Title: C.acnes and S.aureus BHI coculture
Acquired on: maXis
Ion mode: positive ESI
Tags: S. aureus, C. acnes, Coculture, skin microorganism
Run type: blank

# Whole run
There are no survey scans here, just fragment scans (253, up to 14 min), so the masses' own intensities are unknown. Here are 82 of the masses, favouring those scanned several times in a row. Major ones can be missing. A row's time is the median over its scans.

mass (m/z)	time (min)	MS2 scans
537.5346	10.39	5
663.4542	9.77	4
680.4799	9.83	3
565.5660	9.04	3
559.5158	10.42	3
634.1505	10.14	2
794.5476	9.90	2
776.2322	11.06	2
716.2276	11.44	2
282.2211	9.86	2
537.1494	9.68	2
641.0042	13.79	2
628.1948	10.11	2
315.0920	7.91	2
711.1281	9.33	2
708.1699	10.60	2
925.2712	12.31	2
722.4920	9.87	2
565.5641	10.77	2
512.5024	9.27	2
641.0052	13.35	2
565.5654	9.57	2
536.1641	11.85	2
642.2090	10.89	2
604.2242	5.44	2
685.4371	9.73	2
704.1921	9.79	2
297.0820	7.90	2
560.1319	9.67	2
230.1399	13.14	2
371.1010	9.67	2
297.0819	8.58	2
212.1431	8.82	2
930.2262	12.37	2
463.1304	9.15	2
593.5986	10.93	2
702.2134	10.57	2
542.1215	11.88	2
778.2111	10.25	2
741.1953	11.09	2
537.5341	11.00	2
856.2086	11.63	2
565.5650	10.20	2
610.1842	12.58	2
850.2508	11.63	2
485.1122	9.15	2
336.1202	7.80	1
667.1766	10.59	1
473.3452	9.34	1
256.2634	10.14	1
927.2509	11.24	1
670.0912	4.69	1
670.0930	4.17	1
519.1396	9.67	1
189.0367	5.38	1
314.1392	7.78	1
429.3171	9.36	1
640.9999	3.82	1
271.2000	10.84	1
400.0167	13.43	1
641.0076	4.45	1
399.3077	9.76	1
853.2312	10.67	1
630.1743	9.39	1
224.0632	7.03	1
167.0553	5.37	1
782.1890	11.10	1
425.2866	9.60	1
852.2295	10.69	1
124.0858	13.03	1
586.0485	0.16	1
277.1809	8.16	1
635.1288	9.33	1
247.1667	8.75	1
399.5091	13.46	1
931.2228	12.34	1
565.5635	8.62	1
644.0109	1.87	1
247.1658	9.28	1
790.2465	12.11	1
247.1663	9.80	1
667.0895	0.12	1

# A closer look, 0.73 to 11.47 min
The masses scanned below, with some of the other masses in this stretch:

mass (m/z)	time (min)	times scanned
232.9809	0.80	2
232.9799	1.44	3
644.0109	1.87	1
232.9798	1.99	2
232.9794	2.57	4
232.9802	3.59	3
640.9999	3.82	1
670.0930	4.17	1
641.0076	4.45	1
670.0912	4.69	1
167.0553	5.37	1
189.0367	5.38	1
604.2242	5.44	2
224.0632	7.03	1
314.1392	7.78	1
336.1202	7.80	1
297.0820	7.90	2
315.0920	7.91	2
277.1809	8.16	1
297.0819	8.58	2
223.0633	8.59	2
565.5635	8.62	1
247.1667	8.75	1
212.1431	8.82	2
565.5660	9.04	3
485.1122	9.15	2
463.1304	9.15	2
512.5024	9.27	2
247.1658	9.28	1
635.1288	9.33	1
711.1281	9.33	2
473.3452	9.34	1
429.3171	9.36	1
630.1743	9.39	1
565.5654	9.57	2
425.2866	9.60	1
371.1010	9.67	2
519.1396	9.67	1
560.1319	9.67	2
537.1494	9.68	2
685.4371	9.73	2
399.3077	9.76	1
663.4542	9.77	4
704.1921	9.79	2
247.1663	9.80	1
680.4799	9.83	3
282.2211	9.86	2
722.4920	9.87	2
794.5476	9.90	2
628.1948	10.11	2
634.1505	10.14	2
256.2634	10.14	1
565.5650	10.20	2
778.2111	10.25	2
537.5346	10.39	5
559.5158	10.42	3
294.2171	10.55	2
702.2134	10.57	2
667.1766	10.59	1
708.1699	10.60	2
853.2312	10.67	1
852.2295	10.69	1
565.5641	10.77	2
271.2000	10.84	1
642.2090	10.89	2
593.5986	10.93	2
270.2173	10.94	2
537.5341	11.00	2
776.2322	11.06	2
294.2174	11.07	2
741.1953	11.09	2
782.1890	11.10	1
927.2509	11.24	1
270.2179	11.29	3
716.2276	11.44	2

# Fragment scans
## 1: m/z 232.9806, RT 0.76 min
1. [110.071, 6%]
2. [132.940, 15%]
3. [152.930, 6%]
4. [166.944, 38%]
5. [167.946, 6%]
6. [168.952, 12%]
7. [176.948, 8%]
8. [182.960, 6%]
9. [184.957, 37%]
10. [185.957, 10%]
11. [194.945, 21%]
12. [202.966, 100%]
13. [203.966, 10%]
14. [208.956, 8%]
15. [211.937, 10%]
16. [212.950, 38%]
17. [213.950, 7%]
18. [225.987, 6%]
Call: Reads as inorganic or metal-containing ion.

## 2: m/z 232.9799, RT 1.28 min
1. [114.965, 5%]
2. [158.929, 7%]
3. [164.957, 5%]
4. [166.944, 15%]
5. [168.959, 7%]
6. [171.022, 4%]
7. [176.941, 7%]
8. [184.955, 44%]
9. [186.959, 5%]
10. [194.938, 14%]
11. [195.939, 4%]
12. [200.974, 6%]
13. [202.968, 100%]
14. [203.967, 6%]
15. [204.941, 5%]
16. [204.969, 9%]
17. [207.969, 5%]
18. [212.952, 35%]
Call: Reads as inorganic or metal-containing ion.

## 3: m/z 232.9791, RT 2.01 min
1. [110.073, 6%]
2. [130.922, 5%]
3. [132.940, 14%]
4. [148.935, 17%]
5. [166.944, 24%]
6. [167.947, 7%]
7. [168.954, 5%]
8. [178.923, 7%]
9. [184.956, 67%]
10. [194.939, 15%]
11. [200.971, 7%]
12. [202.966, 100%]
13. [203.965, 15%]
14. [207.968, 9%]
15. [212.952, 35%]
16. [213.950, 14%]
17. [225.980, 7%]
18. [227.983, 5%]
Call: Reads as inorganic or metal-containing ion.

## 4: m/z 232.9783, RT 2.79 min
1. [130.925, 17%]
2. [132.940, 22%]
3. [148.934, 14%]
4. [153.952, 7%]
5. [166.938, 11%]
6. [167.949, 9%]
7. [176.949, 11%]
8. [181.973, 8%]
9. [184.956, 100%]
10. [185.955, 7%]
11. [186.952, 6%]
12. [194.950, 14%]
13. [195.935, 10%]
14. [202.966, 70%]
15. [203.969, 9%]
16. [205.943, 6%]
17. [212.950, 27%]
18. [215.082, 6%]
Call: Reads as inorganic or metal-containing ion.

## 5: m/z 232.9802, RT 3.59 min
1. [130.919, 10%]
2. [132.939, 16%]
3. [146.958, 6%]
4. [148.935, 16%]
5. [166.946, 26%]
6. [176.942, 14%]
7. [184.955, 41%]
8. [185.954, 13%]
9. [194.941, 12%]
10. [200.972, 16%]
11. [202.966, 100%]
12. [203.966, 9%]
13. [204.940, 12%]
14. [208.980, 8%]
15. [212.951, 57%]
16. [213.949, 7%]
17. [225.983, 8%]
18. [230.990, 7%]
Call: Reads as inorganic or metal-containing ion.

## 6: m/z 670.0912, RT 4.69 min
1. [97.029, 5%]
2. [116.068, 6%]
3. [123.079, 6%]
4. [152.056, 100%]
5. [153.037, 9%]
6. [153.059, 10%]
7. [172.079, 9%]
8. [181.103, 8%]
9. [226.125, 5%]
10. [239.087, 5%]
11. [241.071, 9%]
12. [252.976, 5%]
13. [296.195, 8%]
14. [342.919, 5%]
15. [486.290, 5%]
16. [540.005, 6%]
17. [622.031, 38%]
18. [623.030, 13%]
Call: Tentatively Nc1nc2c(ncn2C2OC(COP(=O)(O)OP(=O)(O)OCC3OC(n4ccc(=O)[nH]c4=O)C(O)C3O)C(O)C2O)c(=O)[nH]1 or a related isomer (C19H25N7O16P2, [M+H]+).
Annotated peaks: 152.056: C5H6N5O+ | 239.087: C8H11N6O3+ | 252.976: C5H7N2O6P2+ | 540.005: C16H12N7O11P2+ | 622.031: C17H18N7O15P2+
Chance of each structure for C19H25N7O16P2 [M+H]+: Nc1nc2c(ncn2C2OC(COP(=O)(O)OP(=O)(O)OCC3OC(n4ccc(=O)[nH]c4=O)C(O)C3O)C(O)C2O)c(=O)[nH]1 22% | Nc1nc2c(ncn2C2OC(CO)C(OP(=O)(O)OCC3OC(n4ccc(=O)[nH]c4=O)C(O)C3OP(=O)(O)O)C2O)c(=O)[nH]1 19% | Nc1nc2c(ncn2C2OC(COP(=O)(OCC3OC(n4ccc(=O)[nH]c4=O)C(O)C3O)OP(=O)(O)O)C(O)C2O)c(=O)[nH]1 13% | Nc1nc2c(ncn2C2OC(COP(=O)(O)O)C(O)C2OP(=O)(O)OCC2OC(n3ccc(=O)[nH]c3=O)C(O)C2O)c(=O)[nH]1 8% | Nc1nc2c(ncn2C2OC(COP(=O)(O)O)C(OP(=O)(O)OCC3OC(n4ccc(=O)[nH]c4=O)C(O)C3O)C2O)c(=O)[nH]1 8% | other 30%

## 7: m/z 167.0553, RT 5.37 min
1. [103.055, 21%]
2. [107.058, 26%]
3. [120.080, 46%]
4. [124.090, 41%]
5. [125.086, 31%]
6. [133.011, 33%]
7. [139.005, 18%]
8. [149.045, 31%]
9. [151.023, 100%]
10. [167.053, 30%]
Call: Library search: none. No confident formula. Mass differences fit H2O to 149.045.

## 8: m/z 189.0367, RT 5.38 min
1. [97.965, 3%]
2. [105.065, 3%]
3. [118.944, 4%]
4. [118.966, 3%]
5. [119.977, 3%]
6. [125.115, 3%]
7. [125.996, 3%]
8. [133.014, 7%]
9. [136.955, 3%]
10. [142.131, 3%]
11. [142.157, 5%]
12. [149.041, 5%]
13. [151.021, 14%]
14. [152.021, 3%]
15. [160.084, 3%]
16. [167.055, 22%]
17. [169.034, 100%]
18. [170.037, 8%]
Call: Ion formula C5H10NaO6+; adduct and structure open. Another ion of the same compound would help confirm this. Some main peaks are unassigned, so the spectrum may be mixed.

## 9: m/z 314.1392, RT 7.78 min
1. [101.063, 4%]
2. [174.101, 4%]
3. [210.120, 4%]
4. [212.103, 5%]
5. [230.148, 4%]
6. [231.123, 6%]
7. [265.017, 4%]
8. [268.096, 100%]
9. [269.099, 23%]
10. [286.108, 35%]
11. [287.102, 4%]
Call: [M+H]+ of C18H19NO4, probably Coumarin 314, CCOC(=O)c1cc2cc3c4c(c2oc1=O)CCCN4CCC3. Class: Coumarins and derivatives. This scan alone may not settle the call.
Annotated peaks: 268.096: C16H14NO3+ loss of C2H6O
Chance of each structure for C18H19NO4 [M+H]+: Coumarin 314, CCOC(=O)c1cc2cc3c4c(c2oc1=O)CCCN4CCC3 78% | other 22%

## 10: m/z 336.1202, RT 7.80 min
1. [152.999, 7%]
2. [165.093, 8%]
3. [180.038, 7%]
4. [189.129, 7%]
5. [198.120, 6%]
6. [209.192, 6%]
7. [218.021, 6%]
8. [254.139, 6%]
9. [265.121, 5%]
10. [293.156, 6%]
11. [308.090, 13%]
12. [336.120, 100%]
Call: Appears at about the same time as scan 9, and the two masses fit one molecule, C18H19NO4, as [M+H]+ there and [M+Na]+ here. That would make the ion C18H19NNaO4+.

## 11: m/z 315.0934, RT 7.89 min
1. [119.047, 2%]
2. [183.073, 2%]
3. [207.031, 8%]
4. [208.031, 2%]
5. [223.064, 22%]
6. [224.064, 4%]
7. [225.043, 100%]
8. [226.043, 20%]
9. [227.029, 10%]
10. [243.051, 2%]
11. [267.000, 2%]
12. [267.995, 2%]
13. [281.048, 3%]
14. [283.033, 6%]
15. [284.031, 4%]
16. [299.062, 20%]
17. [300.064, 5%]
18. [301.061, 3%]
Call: Reads as siloxane background ion.

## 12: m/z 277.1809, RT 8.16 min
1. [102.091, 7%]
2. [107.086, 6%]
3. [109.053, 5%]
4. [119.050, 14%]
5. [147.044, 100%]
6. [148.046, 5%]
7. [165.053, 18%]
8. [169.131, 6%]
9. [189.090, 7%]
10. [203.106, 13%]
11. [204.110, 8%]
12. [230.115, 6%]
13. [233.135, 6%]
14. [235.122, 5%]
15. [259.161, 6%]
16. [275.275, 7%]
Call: Likely formula C17H24O3 ([M+H]+, ion C17H25O3+). This scan alone may not settle the call.
Annotated peaks: 107.086: C8H11+ | 147.044: C9H7O2+ | 165.053: C9H9O3+ | 189.090: C12H13O2+ loss of C5H12O | 203.106: C13H15O2+ loss of C4H10O

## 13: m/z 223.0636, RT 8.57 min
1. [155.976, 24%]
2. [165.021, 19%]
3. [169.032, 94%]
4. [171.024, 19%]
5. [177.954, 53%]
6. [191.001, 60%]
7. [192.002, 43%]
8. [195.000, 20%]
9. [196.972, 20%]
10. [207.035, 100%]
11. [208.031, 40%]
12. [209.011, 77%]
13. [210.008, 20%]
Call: Reads as metal adduct ion.

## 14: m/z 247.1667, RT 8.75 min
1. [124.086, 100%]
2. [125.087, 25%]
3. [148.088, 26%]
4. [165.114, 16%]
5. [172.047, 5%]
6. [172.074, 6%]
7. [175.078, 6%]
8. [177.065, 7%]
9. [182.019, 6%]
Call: Tentative composition C12H19N6+. Another ion of the same compound would help confirm this.
Annotated peaks: 124.086: C6H10N3+

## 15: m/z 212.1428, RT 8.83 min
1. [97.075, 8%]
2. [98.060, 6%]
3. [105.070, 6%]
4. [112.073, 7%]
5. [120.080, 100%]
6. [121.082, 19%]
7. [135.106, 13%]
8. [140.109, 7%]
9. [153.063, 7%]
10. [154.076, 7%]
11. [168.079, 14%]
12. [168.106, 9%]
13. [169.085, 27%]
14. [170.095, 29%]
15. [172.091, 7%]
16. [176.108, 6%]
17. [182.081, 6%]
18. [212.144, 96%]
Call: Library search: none. Candidate ion formulas, none certain: C15H18N+ 0.14. Mass differences fit C3H6 to 170.095. Fragments with one fitting formula: 170.095 C12H12N+, 120.080 C8H10N+. Often a marker: 120.080 (phenylalanine immonium); isomers are possible.

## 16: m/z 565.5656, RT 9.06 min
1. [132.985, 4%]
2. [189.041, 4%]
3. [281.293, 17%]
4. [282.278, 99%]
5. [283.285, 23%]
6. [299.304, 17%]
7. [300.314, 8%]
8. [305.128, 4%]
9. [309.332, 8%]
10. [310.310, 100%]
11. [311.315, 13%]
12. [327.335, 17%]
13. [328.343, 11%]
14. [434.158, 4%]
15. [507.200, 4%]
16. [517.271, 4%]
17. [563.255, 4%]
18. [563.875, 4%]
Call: Likely N-[2-(hexadecanoylamino)ethyl]octadecanamide, CCCCCCCCCCCCCCCCCC(=O)NCCNC(=O)CCCCCCCCCCCCCCC or a close isomer (C36H72N2O2, [M+H]+).
Annotated peaks: 281.293: C18H37N2+ | 282.278: C18H36NO+ | 299.304: C18H39N2O+ | 310.310: C20H40NO+ | 327.335: C20H43N2O+

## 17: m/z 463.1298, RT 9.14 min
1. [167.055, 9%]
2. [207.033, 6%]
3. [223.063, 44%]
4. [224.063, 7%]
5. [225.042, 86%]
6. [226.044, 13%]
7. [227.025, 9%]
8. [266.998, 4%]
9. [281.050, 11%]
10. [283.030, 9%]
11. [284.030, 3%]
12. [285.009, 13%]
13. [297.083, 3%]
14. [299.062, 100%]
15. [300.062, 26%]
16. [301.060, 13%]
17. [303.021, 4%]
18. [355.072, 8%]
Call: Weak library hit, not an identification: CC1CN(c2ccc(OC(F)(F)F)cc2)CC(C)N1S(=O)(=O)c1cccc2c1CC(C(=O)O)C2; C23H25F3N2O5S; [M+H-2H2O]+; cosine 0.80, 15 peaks. No confident formula.

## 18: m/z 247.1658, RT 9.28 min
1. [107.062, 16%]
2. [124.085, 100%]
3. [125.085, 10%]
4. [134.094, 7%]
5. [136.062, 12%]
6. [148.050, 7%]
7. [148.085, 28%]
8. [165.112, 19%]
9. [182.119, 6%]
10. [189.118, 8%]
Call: Tentative composition C12H19N6+. This scan alone may not settle the call.
Annotated peaks: 124.085: C6H10N3+ | 136.062: C5H6N5+ | 148.085: C8H10N3+ loss of C4H9N3 | 165.112: C8H13N4+ loss of C4H6N2

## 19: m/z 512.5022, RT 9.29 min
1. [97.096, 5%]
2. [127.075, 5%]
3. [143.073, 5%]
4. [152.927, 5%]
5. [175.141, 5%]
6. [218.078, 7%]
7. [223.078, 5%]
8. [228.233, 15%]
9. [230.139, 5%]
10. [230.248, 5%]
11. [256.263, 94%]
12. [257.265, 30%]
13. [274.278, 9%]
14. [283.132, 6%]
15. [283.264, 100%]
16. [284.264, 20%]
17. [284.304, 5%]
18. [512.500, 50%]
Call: Ion formula C32H66NO3+; adduct and structure open. This scan alone may not settle the call.

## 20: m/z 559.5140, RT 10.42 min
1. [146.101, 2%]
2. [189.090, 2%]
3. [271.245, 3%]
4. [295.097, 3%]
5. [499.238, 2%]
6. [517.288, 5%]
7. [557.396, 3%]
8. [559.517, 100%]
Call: Ion formula C34H68N2NaO2+; adduct and structure open. Another ion of the same compound would help confirm this.

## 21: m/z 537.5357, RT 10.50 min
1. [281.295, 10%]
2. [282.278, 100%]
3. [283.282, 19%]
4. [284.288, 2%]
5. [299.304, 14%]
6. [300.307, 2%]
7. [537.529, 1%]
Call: Tentatively N-[2-(hexadecanoylamino)ethyl]hexadecanamide, CCCCCCCCCCCCCCCC(=O)NCCNC(=O)CCCCCCCCCCCCCCC or a related isomer (C34H68N2O2, [M+H]+). Class: Fatty Acyls.
Annotated peaks: 281.295: C18H37N2+ | 282.278: C18H36NO+ | 299.304: C18H39N2O+ | 537.529: C34H69N2O2+ precursor

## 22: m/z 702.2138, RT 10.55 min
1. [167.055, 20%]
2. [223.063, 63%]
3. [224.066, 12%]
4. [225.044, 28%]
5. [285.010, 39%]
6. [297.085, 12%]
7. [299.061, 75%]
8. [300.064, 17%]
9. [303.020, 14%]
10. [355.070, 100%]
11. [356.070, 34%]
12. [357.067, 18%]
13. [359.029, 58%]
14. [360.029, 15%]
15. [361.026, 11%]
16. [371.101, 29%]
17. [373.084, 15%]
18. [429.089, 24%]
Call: Reads as siloxane background ion.

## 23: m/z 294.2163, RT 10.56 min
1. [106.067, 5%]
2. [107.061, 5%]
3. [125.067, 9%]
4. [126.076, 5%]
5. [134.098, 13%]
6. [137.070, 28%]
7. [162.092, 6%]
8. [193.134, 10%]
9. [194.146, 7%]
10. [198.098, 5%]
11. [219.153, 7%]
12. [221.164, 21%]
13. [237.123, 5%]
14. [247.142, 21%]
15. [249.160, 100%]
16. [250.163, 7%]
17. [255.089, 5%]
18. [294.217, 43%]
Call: Tentative composition C16H28N3O2+. This scan alone may not settle the call.
Annotated peaks: 107.061: C6H7N2+ | 137.070: C7H9N2O+ | 221.164: C13H21N2O+ loss of C3H7NO | 249.160: C14H21N2O2+ loss of C2H7N | 294.217: C16H28N3O2+ precursor

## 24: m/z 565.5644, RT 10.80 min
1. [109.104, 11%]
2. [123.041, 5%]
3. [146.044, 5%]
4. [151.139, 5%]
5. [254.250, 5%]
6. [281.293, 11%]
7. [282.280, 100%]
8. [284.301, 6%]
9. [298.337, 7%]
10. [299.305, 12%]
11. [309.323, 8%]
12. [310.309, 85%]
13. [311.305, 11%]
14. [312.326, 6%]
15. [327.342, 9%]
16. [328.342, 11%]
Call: Ion formula C36H73N2O2+; adduct and structure open. This scan alone may not settle the call.

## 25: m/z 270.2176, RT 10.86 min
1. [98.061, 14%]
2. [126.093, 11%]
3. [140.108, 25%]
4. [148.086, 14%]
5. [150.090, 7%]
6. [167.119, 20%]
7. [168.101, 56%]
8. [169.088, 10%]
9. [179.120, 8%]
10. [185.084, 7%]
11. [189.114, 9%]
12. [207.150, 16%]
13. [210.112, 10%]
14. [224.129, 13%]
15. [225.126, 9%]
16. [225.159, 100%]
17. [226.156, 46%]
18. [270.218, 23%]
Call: Likely formula C14H27N3O2 ([M+H]+, ion C14H28N3O2+). This scan alone may not settle the call.
Annotated peaks: 148.086: C8H10N3+ | 168.101: C9H14NO2+ | 225.159: C12H21N2O2+ loss of C2H7N | 270.218: C14H28N3O2+ precursor

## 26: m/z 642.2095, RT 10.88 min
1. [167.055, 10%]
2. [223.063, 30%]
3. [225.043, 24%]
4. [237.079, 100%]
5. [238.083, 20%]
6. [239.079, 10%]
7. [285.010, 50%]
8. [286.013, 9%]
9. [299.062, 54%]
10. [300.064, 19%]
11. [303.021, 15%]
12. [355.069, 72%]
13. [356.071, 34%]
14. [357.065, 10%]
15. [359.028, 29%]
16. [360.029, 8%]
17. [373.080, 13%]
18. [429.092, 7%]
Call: Reads as siloxane background ion.

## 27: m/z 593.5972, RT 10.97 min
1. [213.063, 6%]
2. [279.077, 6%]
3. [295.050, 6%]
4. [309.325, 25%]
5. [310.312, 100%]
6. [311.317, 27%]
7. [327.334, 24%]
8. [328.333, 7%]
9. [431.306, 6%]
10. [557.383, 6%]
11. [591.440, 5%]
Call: Tentative composition C38H77N2O2+. This scan alone may not settle the call.

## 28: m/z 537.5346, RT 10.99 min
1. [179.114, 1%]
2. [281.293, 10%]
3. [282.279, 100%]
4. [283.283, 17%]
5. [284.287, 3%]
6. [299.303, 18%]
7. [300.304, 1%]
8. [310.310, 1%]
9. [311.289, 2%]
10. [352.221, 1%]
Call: Tentatively N-[2-(hexadecanoylamino)ethyl]hexadecanamide, CCCCCCCCCCCCCCCC(=O)NCCNC(=O)CCCCCCCCCCCCCCC or a related isomer (C34H68N2O2, [M+H]+). Class: Fatty Acyls.
Annotated peaks: 281.293: C18H37N2+ | 282.279: C18H36NO+ | 299.303: C18H39N2O+

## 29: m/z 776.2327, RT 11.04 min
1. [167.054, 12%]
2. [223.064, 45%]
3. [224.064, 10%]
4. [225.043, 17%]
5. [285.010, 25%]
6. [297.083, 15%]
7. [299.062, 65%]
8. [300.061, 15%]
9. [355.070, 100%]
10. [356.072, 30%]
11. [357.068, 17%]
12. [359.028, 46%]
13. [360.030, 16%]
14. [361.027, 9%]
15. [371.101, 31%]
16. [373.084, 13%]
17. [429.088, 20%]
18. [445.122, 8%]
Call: Reads as siloxane background ion.

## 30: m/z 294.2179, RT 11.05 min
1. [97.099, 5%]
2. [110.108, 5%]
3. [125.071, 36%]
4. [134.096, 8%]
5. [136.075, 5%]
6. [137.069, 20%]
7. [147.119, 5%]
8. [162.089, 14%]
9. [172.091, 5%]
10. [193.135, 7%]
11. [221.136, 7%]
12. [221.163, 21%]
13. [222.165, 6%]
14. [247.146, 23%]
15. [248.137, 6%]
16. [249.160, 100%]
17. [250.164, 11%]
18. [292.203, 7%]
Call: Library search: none. No confident formula. Mass differences fit C2H7N to 249.160. Fragments with one fitting formula: 134.096 C9H12N+, 125.071 C6H9N2O+.

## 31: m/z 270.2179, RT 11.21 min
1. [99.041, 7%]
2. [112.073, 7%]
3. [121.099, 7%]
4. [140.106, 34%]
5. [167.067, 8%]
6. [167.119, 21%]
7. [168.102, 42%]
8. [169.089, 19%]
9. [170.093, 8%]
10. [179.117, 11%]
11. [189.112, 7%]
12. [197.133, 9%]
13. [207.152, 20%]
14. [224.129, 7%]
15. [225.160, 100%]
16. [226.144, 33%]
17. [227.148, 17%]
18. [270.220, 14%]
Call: Tentative composition C14H28N3O2+. This scan alone may not settle the call.

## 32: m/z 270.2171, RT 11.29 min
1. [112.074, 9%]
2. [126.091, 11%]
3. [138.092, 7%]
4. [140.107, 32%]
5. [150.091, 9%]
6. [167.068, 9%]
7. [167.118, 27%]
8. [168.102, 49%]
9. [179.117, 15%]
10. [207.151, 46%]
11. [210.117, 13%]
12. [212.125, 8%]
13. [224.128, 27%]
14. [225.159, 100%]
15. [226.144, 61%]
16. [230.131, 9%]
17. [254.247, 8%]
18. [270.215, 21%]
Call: Likely formula C14H27N3O2 ([M+H]+, ion C14H28N3O2+). This scan alone may not settle the call.
Annotated peaks: 126.091: C7H12NO+ | 140.107: C8H14NO+ | 167.118: C9H15N2O+ | 168.102: C9H14NO2+ | 225.159: C12H21N2O2+ loss of C2H7N | 270.215: C14H28N3O2+ precursor

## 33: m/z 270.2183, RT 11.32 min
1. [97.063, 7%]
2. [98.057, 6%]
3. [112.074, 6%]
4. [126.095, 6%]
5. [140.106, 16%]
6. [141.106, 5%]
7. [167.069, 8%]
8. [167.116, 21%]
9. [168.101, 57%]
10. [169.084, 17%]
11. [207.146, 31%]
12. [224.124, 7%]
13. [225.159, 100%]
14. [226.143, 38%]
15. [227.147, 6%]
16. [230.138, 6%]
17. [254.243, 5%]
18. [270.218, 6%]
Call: Likely formula C14H27N3O2 ([M+H]+, ion C14H28N3O2+). This scan alone may not settle the call.
Annotated peaks: 140.106: C8H14NO+ | 167.116: C9H15N2O+ | 168.101: C9H14NO2+ | 225.159: C12H21N2O2+ loss of C2H7N | 270.218: C14H28N3O2+ precursor

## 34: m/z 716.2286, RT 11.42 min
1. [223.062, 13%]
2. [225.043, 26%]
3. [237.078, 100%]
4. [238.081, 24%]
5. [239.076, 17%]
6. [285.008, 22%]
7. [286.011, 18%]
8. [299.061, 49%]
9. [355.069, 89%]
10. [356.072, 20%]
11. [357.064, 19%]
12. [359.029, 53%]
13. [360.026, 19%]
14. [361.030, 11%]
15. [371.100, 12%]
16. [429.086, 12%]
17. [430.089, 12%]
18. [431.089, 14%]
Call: Reads as siloxane background ion.

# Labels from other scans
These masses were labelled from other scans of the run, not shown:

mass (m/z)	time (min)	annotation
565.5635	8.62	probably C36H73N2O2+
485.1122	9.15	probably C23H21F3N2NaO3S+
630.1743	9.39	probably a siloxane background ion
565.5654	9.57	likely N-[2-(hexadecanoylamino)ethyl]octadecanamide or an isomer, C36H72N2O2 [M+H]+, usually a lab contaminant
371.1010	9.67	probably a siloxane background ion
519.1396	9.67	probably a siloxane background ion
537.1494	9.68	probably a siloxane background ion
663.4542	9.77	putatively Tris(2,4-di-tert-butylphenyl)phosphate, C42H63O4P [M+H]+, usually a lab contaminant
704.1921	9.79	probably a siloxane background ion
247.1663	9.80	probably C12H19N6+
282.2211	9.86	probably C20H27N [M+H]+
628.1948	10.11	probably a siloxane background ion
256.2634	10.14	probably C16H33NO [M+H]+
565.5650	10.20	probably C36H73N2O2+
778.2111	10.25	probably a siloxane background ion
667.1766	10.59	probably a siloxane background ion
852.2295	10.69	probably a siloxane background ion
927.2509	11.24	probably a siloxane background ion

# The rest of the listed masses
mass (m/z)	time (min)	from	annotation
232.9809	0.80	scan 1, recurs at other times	probably an inorganic or metal-containing ion (perhaps background, or a peak's tail)
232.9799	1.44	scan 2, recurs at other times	probably an inorganic or metal-containing ion (perhaps background, or a peak's tail)
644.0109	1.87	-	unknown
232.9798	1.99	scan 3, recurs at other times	probably an inorganic or metal-containing ion (perhaps background, or a peak's tail)
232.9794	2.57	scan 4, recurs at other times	probably an inorganic or metal-containing ion (perhaps background, or a peak's tail)
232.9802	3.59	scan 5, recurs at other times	probably an inorganic or metal-containing ion (perhaps background, or a peak's tail)
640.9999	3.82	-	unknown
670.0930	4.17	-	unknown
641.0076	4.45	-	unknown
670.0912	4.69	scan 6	tentatively Nc1nc2c(ncn2C2OC(COP(=O)(O)OP(=O)(O)OCC3OC(n4ccc(=O)[nH]c4=O)C(O)C3O)C(O)C2O)c(=O)[nH]1 or an isomer, C19H25N7O16P2 [M+H]+
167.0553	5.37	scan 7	unknown
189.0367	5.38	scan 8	probably C5H10NaO6+ (the spectrum may be mixed)
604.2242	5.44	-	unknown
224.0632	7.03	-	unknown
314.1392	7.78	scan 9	likely Coumarin 314, C18H19NO4 [M+H]+, usually a lab contaminant
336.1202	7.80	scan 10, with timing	probably [M+Na]+ of the molecule that gives 314.1392 (likely Coumarin 314), usually a lab contaminant
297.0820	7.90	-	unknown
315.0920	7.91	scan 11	probably a siloxane background ion
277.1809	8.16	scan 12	probably C17H24O3 [M+H]+
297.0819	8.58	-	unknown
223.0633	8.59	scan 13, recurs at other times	probably a metal adduct ion (perhaps background, or a peak's tail)
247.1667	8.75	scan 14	tentatively C12H19N6+
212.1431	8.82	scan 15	unknown
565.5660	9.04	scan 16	likely N-[2-(hexadecanoylamino)ethyl]octadecanamide or an isomer, C36H72N2O2 [M+H]+, usually a lab contaminant
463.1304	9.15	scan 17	unknown
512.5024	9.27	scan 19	probably C32H66NO3+
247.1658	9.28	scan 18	tentatively C12H19N6+
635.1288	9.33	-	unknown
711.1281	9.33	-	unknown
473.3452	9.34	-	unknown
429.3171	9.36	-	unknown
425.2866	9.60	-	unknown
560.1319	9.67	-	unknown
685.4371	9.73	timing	probably [M+Na]+ of the molecule that gives 663.4542 (putatively Tris(2,4-di-tert-butylphenyl)phosphate), usually a lab contaminant
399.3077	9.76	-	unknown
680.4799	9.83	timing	probably [M+NH4]+ of the molecule that gives 663.4542 (putatively Tris(2,4-di-tert-butylphenyl)phosphate), usually a lab contaminant
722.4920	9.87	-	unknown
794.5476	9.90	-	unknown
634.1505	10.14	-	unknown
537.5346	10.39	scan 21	tentatively N-[2-(hexadecanoylamino)ethyl]hexadecanamide or an isomer, C34H68N2O2 [M+H]+, usually a lab contaminant
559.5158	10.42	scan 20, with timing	probably [M+Na]+ of the molecule that gives 537.5346 (tentatively N-[2-(hexadecanoylamino)ethyl]hexadecanamide or an isomer), usually a lab contaminant
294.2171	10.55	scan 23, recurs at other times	tentatively C16H28N3O2+ (perhaps background, or a peak's tail)
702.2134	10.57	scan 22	probably a siloxane background ion
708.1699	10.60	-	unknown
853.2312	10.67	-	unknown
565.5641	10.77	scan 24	probably C36H73N2O2+
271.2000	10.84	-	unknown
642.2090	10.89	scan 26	probably a siloxane background ion
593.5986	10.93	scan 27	tentatively C38H77N2O2+
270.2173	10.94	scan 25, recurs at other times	probably C14H27N3O2 [M+H]+ (perhaps background, or a peak's tail)
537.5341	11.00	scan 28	tentatively N-[2-(hexadecanoylamino)ethyl]hexadecanamide or an isomer, C34H68N2O2 [M+H]+, usually a lab contaminant
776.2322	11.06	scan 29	probably a siloxane background ion
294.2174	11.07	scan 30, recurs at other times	unknown (perhaps background, or a peak's tail)
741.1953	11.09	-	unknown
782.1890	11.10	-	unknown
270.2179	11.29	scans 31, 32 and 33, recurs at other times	probably C14H27N3O2 [M+H]+ (perhaps background, or a peak's tail)
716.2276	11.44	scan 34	probably a siloxane background ion

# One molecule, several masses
- At 7.78 min, 2 masses probably come from one molecule, likely Coumarin 314 (C18H19NO4), usually a lab contaminant: 314.1392 [M+H]+ and 336.1202 [M+Na]+.
- At 9.77 min, 3 masses probably come from one molecule, putatively Tris(2,4-di-tert-butylphenyl)phosphate (C42H63O4P), usually a lab contaminant: 663.4542 [M+H]+, 685.4371 [M+Na]+ and 680.4799 [M+NH4]+.
- At 10.39 min, 2 masses probably come from one molecule, tentatively N-[2-(hexadecanoylamino)ethyl]hexadecanamide or an isomer (C34H68N2O2), usually a lab contaminant: 537.5346 [M+H]+ and 559.5158 [M+Na]+.